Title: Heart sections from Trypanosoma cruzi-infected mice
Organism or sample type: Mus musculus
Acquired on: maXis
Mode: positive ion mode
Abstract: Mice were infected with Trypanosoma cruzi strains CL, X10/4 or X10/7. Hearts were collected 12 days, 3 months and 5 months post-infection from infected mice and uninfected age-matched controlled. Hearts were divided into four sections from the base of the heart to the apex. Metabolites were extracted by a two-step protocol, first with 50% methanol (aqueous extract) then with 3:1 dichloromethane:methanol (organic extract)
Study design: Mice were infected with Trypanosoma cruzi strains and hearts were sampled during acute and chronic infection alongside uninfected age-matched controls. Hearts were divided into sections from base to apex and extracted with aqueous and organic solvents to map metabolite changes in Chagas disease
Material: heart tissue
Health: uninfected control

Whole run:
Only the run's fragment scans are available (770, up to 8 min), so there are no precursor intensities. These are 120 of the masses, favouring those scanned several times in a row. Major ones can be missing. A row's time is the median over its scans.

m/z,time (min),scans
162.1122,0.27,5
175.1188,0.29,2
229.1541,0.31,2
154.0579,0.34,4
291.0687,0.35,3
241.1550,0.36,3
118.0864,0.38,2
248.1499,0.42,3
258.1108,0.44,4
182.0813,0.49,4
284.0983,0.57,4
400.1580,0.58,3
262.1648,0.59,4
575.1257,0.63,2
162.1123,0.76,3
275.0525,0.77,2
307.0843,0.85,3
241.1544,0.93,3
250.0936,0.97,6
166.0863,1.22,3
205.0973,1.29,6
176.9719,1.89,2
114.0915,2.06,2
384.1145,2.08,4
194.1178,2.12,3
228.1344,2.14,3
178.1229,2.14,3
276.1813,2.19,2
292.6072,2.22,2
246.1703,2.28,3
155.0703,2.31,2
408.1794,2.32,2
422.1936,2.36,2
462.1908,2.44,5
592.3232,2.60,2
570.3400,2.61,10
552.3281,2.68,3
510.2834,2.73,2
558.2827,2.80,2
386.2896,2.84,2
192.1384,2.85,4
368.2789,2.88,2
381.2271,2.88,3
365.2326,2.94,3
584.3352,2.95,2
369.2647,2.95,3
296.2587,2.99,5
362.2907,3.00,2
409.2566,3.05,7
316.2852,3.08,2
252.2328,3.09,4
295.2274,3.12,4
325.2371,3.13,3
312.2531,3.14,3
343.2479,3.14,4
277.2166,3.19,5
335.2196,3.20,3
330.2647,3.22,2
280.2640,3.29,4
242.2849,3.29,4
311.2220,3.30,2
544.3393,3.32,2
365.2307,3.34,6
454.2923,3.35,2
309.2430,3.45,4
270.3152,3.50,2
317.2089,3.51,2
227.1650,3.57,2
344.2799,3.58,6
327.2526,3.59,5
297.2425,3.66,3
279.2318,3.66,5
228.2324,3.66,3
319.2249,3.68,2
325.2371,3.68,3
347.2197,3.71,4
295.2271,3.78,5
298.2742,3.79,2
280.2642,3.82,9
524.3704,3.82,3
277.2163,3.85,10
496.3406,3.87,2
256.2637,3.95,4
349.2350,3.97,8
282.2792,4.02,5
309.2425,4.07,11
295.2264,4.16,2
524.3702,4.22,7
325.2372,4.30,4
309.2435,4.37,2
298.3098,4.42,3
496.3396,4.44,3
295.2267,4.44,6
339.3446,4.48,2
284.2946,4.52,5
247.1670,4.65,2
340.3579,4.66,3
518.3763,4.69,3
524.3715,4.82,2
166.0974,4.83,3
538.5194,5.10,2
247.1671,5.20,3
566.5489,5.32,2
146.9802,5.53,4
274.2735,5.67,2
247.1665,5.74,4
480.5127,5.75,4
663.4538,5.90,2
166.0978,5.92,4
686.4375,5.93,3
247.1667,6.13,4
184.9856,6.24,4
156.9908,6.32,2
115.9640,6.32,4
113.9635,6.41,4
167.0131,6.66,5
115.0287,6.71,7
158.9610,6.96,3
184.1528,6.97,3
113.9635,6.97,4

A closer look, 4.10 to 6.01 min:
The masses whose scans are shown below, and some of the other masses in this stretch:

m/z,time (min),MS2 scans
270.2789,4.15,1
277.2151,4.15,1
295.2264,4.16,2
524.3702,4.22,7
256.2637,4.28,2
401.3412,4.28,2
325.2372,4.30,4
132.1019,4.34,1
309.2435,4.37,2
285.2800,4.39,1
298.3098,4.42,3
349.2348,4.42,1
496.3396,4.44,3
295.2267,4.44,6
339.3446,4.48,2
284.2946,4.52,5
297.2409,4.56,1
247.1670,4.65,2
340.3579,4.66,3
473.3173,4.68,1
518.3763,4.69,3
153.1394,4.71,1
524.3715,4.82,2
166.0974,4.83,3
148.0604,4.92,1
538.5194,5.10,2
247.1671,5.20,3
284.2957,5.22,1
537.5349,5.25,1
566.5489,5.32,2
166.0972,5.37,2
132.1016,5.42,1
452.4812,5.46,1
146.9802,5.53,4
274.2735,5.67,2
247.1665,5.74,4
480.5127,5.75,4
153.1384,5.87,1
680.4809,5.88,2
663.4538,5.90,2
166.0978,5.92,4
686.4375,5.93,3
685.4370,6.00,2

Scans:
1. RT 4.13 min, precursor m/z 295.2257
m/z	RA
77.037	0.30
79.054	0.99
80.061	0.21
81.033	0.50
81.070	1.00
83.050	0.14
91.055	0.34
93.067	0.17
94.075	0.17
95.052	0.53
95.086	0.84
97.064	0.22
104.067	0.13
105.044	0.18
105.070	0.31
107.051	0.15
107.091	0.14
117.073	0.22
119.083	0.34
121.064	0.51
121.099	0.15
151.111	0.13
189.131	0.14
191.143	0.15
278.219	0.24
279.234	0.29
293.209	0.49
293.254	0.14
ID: Likely formula C18H30O3 ([M+H]+, ion C18H31O3+). (p = 0.85).
Fragment ions:
77.037 C6H5+
79.054 C6H7+
81.033 C5H5O+
81.070 C6H9+
83.050 C5H7O+
91.055 C7H7+
95.086 C7H11+
97.064 C6H9O+
105.070 C8H9+
121.064 C8H9O+
151.111 C10H15O+
191.143 C13H19O+

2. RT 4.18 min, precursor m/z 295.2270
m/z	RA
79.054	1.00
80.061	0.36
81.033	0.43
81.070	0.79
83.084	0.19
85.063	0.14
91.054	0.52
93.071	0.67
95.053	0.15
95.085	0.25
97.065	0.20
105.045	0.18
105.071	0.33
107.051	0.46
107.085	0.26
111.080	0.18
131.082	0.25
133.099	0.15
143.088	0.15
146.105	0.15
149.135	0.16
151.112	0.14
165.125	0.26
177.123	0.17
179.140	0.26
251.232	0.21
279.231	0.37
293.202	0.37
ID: Ion formula C18H31O3+; adduct and structure open. This scan alone may not settle the call. (p = 0.98).
Fragment ions:
79.054 C6H7+
81.033 C5H5O+
81.070 C6H9+
83.084 C6H11+
91.054 C7H7+
93.071 C7H9+
95.085 C7H11+
97.065 C6H9O+
107.085 C8H11+
111.080 C7H11O+
151.112 C10H15O+

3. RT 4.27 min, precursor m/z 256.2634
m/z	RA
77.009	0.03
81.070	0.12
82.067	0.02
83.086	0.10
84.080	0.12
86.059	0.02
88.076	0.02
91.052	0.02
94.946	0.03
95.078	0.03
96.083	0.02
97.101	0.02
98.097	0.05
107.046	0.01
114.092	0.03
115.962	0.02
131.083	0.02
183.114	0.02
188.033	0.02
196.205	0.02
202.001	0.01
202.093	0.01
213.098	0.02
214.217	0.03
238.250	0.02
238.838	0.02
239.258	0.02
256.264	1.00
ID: Likely formula C16H33NO ([M+H]+, ion C16H34NO+). (p = 0.83).
Fragment ions:
81.070 C6H9+
83.086 C6H11+
84.080 C5H10N+
86.059 C4H8NO+
88.076 C4H10NO+
97.101 C7H13+
98.097 C6H12N+
114.092 C6H12NO+
196.205 C13H26N+ (C3H8O lost)
214.217 C13H28NO+ (C3H6 lost)
256.264 C16H34NO+ (precursor)

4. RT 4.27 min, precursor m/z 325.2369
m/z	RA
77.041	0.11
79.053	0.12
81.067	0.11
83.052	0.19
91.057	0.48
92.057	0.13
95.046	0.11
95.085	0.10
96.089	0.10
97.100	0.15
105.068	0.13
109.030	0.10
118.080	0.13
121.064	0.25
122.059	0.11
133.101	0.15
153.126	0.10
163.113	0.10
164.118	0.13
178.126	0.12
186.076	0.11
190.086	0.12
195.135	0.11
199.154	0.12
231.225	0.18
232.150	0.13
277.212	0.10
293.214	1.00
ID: Tentative composition C19H33O4+. Some main peaks are unassigned, so the spectrum may be mixed.

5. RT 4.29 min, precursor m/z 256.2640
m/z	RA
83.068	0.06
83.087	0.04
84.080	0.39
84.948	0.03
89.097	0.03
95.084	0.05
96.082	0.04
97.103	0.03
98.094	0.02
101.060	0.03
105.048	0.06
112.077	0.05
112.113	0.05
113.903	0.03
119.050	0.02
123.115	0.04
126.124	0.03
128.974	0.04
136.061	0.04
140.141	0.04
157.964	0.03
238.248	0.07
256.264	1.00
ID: Ion formula C16H34NO+; adduct and structure open. This scan alone may not settle the call.

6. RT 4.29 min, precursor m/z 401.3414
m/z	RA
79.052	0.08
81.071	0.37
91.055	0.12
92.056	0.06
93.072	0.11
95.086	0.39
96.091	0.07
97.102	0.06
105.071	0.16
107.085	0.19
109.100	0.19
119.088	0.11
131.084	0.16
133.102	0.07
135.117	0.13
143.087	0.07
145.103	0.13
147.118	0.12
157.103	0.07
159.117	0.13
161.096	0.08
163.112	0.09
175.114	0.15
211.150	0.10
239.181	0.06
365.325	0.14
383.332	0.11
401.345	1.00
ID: Precursor loses H2O to 383.332. Fragments with one fitting formula: 159.117 C12H15+, 147.118 C11H15+, 135.117 C10H15+, 133.102 C10H13+, 107.085 C8H11+, 105.071 C8H9+, 97.102 C7H13+, 95.086 C7H11+, 91.055 C7H7+, 81.071 C6H9+. Commonly read as 91.055 (benzyl or tropylium), though other structures fit.

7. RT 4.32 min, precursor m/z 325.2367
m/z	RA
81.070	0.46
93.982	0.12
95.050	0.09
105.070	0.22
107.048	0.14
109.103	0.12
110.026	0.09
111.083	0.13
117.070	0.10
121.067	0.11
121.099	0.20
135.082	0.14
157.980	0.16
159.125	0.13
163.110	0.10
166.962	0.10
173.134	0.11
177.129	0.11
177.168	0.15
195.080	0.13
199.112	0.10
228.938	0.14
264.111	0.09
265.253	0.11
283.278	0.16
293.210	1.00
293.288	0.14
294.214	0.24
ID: Tentative composition C19H33O4+.

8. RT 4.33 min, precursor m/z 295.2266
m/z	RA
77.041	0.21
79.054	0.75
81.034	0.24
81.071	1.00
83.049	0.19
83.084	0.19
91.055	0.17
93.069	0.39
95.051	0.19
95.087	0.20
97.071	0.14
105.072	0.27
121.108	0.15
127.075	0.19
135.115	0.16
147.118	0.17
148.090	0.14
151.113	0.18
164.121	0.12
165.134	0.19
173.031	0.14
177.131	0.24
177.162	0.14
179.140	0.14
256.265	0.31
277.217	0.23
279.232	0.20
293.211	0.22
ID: Likely formula C18H30O3 ([M+H]+, ion C18H31O3+).

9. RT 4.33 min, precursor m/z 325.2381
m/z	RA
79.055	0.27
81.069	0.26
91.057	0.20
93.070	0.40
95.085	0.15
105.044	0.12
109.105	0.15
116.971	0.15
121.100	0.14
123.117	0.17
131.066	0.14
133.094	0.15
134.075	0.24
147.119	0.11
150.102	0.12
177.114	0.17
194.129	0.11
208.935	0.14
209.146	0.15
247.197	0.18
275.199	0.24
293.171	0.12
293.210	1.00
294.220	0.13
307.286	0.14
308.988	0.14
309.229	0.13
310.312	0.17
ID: Tentative composition C19H33O4+.

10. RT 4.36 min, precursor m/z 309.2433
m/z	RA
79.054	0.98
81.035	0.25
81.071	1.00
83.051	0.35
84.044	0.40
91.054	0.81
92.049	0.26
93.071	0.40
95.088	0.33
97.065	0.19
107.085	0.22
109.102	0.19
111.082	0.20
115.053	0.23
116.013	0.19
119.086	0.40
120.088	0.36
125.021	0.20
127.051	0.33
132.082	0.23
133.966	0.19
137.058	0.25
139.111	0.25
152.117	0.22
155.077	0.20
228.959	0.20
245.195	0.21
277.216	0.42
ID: Tentative composition C19H33O3+.

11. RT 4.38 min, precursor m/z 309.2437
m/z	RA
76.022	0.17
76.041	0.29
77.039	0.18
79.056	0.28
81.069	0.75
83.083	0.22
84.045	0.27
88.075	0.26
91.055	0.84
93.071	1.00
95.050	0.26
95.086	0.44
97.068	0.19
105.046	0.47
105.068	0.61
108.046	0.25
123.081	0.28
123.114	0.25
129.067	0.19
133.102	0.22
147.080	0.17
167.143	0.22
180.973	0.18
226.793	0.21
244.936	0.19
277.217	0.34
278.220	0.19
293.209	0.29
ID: Tentative composition C19H33O3+. Some main peaks are unassigned, so the spectrum may be mixed.

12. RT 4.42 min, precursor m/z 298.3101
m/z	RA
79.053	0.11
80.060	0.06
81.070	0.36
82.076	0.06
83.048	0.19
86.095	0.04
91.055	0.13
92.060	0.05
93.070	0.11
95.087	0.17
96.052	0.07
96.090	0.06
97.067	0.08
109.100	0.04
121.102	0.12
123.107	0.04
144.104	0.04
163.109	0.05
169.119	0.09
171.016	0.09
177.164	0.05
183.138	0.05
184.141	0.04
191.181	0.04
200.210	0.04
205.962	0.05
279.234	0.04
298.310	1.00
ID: Tentative composition C19H40NO+.

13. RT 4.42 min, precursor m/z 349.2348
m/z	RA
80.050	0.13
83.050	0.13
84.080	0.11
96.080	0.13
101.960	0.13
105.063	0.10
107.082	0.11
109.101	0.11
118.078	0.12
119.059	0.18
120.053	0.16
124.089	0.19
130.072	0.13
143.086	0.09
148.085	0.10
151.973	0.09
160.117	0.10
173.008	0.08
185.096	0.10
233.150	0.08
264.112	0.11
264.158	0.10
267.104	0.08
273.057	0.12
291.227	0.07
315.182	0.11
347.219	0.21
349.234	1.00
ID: Fragments with one fitting formula: 143.086 C11H11+, 96.080 C6H10N+, 84.080 C5H10N+, 83.050 C5H7O+, 80.050 C5H6N+. Commonly read as 84.080 (lysine or pipecolate immonium), though other structures fit.

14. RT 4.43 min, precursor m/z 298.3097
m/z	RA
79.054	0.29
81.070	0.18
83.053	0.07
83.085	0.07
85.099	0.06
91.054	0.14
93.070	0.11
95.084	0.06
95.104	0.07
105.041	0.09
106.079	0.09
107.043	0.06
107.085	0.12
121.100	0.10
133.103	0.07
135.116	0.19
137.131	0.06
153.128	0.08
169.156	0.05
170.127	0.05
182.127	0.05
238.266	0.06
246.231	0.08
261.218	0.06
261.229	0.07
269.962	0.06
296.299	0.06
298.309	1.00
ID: Tentative composition C19H40NO+. This scan alone may not settle the call.

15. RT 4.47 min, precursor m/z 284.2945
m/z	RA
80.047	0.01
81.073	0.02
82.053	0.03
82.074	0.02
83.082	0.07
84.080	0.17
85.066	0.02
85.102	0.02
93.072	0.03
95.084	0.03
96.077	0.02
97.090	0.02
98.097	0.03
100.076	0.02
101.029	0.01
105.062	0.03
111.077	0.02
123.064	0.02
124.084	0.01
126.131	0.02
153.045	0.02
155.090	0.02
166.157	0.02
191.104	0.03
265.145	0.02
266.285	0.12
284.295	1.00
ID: Likely formula C18H37NO ([M+H]+, ion C18H38NO+).

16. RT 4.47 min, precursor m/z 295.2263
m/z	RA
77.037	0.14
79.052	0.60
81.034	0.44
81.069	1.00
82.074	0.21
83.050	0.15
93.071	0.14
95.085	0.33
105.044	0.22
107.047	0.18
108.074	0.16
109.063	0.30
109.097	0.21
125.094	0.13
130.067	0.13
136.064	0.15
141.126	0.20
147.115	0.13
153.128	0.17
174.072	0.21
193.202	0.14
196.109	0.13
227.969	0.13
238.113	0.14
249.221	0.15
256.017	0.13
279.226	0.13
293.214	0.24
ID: Ion formula C18H31O3+; adduct and structure open. Some main peaks are unassigned, so the spectrum may be mixed.

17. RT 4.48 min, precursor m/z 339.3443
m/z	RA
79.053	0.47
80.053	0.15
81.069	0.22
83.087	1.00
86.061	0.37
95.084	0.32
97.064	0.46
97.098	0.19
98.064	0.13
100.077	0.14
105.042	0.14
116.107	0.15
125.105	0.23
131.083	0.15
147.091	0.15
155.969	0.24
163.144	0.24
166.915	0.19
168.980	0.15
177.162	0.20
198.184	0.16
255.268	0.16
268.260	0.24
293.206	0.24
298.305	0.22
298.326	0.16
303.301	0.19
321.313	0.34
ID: Tentative composition C22H44NO+. The selected precursor is its M+1 isotope peak.

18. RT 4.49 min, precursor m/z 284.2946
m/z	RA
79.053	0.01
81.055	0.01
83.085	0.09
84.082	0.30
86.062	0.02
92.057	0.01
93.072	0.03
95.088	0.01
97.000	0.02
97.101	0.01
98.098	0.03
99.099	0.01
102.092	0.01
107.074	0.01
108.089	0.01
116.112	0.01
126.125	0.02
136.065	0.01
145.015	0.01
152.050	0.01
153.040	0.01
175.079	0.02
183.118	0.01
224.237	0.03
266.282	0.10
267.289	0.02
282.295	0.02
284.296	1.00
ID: Likely formula C18H37NO ([M+H]+, ion C18H38NO+). (p = 0.85).
Fragment ions:
79.053 C6H7+
83.085 C6H11+
84.082 C5H10N+
97.101 C7H13+
224.237 C15H30N+ (C3H8O lost)
284.296 C18H38NO+ (precursor)

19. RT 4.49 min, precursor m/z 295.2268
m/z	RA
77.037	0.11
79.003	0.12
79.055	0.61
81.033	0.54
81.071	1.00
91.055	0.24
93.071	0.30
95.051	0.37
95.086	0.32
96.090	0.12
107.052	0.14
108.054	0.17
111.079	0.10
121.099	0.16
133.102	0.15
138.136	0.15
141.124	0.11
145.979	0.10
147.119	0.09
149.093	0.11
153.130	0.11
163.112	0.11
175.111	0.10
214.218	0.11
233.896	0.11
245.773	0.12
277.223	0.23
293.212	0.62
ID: Likely formula C18H30O3 ([M+H]+, ion C18H31O3+). (p = 0.73).
Fragment ions:
79.055 C6H7+
81.033 C5H5O+
81.071 C6H9+
91.055 C7H7+
93.071 C7H9+
95.086 C7H11+
133.102 C10H13+
163.112 C11H15O+
Structure candidates for C18H30O3 [M+H]+, most likely first:
7% 8-(5-hexylfuran-2-yl)octanoic acid, CCCCCCc1ccc(CCCCCCCC(=O)O)o1
3% colneleic acid, CCCCCC=CC=COC=CCCCCCCC(=O)O
90% not listed

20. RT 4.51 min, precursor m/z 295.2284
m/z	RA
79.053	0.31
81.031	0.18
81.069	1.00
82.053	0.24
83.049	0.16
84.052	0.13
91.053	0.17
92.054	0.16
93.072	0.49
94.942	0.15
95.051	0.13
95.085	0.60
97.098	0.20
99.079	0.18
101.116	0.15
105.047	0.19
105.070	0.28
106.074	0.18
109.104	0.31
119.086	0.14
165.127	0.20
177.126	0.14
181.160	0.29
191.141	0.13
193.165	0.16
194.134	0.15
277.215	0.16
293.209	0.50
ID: Tentative composition C18H31O3+.

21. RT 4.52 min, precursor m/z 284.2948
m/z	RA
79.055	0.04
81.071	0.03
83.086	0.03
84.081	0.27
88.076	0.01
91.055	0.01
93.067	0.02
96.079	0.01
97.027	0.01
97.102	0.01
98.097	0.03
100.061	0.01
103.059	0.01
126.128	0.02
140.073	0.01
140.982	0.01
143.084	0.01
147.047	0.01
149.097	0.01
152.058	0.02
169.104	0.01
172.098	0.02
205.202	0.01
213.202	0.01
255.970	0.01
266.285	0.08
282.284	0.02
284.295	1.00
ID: Likely formula C18H37NO ([M+H]+, ion C18H38NO+). (p = 0.81).
Fragment ions:
79.055 C6H7+
81.071 C6H9+
83.086 C6H11+
84.081 C5H10N+
88.076 C4H10NO+
97.102 C7H13+
98.097 C6H12N+
126.128 C8H16N+
266.285 C18H36N+ (H2O lost)
284.295 C18H38NO+ (precursor)

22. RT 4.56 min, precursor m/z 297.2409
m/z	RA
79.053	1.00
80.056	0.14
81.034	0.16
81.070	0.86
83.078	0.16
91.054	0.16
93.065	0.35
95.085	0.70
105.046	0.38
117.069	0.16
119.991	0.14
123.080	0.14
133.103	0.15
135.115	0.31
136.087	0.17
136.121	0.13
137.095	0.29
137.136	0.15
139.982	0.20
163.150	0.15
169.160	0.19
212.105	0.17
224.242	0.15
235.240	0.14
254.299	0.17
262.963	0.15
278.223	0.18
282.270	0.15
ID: Tentative composition C18H33O3+. (p = 0.72).
Fragment ions:
79.053 C6H7+
81.034 C5H5O+
81.070 C6H9+
91.054 C7H7+
95.085 C7H11+
117.069 C9H9+
123.080 C8H11O+
137.095 C9H13O+
169.160 C11H21O+

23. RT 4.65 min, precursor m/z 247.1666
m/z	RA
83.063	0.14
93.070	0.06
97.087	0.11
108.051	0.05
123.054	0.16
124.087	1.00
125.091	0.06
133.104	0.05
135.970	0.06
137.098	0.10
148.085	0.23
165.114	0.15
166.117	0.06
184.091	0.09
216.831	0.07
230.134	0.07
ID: Ion formula C12H19N6+; adduct and structure open. This scan alone may not settle the call. (p = 0.97).
Fragment ions:
93.070 C7H9+
124.087 C6H10N3+
165.114 C8H13N4+ (C4H6N2 lost)

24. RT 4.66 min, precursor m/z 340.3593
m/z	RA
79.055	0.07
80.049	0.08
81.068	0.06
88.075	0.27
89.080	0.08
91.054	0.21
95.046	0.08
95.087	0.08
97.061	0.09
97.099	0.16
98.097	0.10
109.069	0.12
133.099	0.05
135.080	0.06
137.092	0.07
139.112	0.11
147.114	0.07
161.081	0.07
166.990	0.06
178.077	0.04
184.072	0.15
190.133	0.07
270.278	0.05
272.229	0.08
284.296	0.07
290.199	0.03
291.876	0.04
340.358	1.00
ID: Precursor loses C4H8 to 284.296. Fragments with one fitting formula: 98.097 C6H12N+, 95.087 C7H11+, 91.054 C7H7+, 88.075 C4H10NO+, 79.055 C6H7+. Commonly read as 91.054 (benzyl or tropylium), though other structures fit.

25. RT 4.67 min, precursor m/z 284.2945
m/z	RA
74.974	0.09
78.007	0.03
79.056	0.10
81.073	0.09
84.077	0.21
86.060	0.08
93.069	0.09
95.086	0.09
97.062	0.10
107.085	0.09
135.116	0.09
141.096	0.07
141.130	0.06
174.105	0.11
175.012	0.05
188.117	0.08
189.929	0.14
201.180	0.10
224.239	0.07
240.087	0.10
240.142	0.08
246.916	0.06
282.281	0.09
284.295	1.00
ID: Likely formula C18H37NO ([M+H]+, ion C18H38NO+).

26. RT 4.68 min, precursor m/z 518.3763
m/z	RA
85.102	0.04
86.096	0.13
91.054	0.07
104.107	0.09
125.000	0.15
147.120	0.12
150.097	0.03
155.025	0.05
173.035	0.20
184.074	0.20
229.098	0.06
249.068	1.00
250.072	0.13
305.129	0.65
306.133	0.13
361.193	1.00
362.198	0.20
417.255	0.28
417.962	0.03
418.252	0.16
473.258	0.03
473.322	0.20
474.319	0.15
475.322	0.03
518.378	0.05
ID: Precursor loses C2H7N to 473.322. Fragments with one fitting formula: 104.107 C5H14NO+, 86.096 C5H12N+.

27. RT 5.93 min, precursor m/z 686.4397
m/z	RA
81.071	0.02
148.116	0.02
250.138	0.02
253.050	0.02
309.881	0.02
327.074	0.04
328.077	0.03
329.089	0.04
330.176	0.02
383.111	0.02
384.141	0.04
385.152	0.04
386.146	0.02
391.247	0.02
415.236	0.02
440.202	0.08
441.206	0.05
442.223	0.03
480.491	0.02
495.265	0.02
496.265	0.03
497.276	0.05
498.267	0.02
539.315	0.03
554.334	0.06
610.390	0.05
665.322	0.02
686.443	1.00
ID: Tentative composition C42H63NaO4P+. The selected precursor is its M+1 isotope peak.

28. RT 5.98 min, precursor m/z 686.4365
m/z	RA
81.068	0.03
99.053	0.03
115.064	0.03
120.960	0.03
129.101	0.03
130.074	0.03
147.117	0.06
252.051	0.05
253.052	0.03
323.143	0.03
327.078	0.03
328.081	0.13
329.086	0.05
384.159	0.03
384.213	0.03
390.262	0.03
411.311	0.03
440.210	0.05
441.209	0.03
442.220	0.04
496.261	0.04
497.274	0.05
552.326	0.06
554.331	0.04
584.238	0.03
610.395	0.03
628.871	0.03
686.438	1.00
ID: Fragments with one fitting formula: 147.117 C11H15+.

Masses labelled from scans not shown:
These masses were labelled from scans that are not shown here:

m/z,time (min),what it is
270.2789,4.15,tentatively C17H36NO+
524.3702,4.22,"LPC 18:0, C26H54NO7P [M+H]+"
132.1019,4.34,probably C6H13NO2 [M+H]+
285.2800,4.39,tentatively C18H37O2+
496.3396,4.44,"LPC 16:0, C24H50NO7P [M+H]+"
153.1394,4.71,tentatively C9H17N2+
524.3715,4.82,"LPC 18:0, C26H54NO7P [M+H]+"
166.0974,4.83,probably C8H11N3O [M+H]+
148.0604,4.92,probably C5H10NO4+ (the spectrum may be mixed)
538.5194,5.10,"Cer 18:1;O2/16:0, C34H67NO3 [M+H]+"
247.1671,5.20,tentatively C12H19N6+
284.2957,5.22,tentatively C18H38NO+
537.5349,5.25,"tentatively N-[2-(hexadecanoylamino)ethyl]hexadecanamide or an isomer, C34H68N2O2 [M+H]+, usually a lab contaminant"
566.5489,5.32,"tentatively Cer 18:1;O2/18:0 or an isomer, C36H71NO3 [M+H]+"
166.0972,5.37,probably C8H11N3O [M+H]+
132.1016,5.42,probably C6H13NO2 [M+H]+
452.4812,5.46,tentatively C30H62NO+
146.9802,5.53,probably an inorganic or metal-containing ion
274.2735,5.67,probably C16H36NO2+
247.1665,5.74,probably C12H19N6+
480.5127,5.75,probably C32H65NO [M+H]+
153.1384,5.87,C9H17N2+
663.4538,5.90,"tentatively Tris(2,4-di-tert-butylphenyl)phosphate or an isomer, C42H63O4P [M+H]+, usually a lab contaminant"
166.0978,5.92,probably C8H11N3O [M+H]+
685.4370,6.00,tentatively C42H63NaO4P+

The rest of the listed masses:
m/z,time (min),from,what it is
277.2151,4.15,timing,probably [M+H-H2O]+ of the molecule that gives 295.2264 (C18H30O3)
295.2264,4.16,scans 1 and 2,probably C18H30O3 [M+H]+
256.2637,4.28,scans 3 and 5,probably C16H33NO [M+H]+
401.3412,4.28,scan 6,unknown
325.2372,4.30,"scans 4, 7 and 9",tentatively C19H33O4+ (the spectrum may be mixed)
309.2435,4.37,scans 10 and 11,tentatively C19H33O3+
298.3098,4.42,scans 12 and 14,tentatively C19H40NO+
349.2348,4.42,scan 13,unknown
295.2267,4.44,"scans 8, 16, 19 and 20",probably C18H30O3 [M+H]+
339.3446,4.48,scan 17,perhaps an isotope peak of C22H44NO+
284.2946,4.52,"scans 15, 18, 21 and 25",probably C18H37NO [M+H]+
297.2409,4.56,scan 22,tentatively C18H33O3+
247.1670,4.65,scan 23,probably C12H19N6+
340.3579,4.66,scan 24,unknown
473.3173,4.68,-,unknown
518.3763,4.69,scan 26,unknown
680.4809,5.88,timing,"probably [M+NH4]+ of the molecule that gives 663.4538 (tentatively Tris(2,4-di-tert-butylphenyl)phosphate or an isomer), usually a lab contaminant"
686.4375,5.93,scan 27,perhaps an isotope peak of C42H63NaO4P+

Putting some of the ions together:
- At 4.16 min, 2 masses probably come from one molecule, C18H30O3: 295.2264 [M+H]+ and 277.2151 [M+H-H2O]+.
- At 5.90 min, 2 masses probably come from one molecule, tentatively Tris(2,4-di-tert-butylphenyl)phosphate or an isomer (C42H63O4P), usually a lab contaminant: 663.4538 [M+H]+ and 680.4809 [M+NH4]+.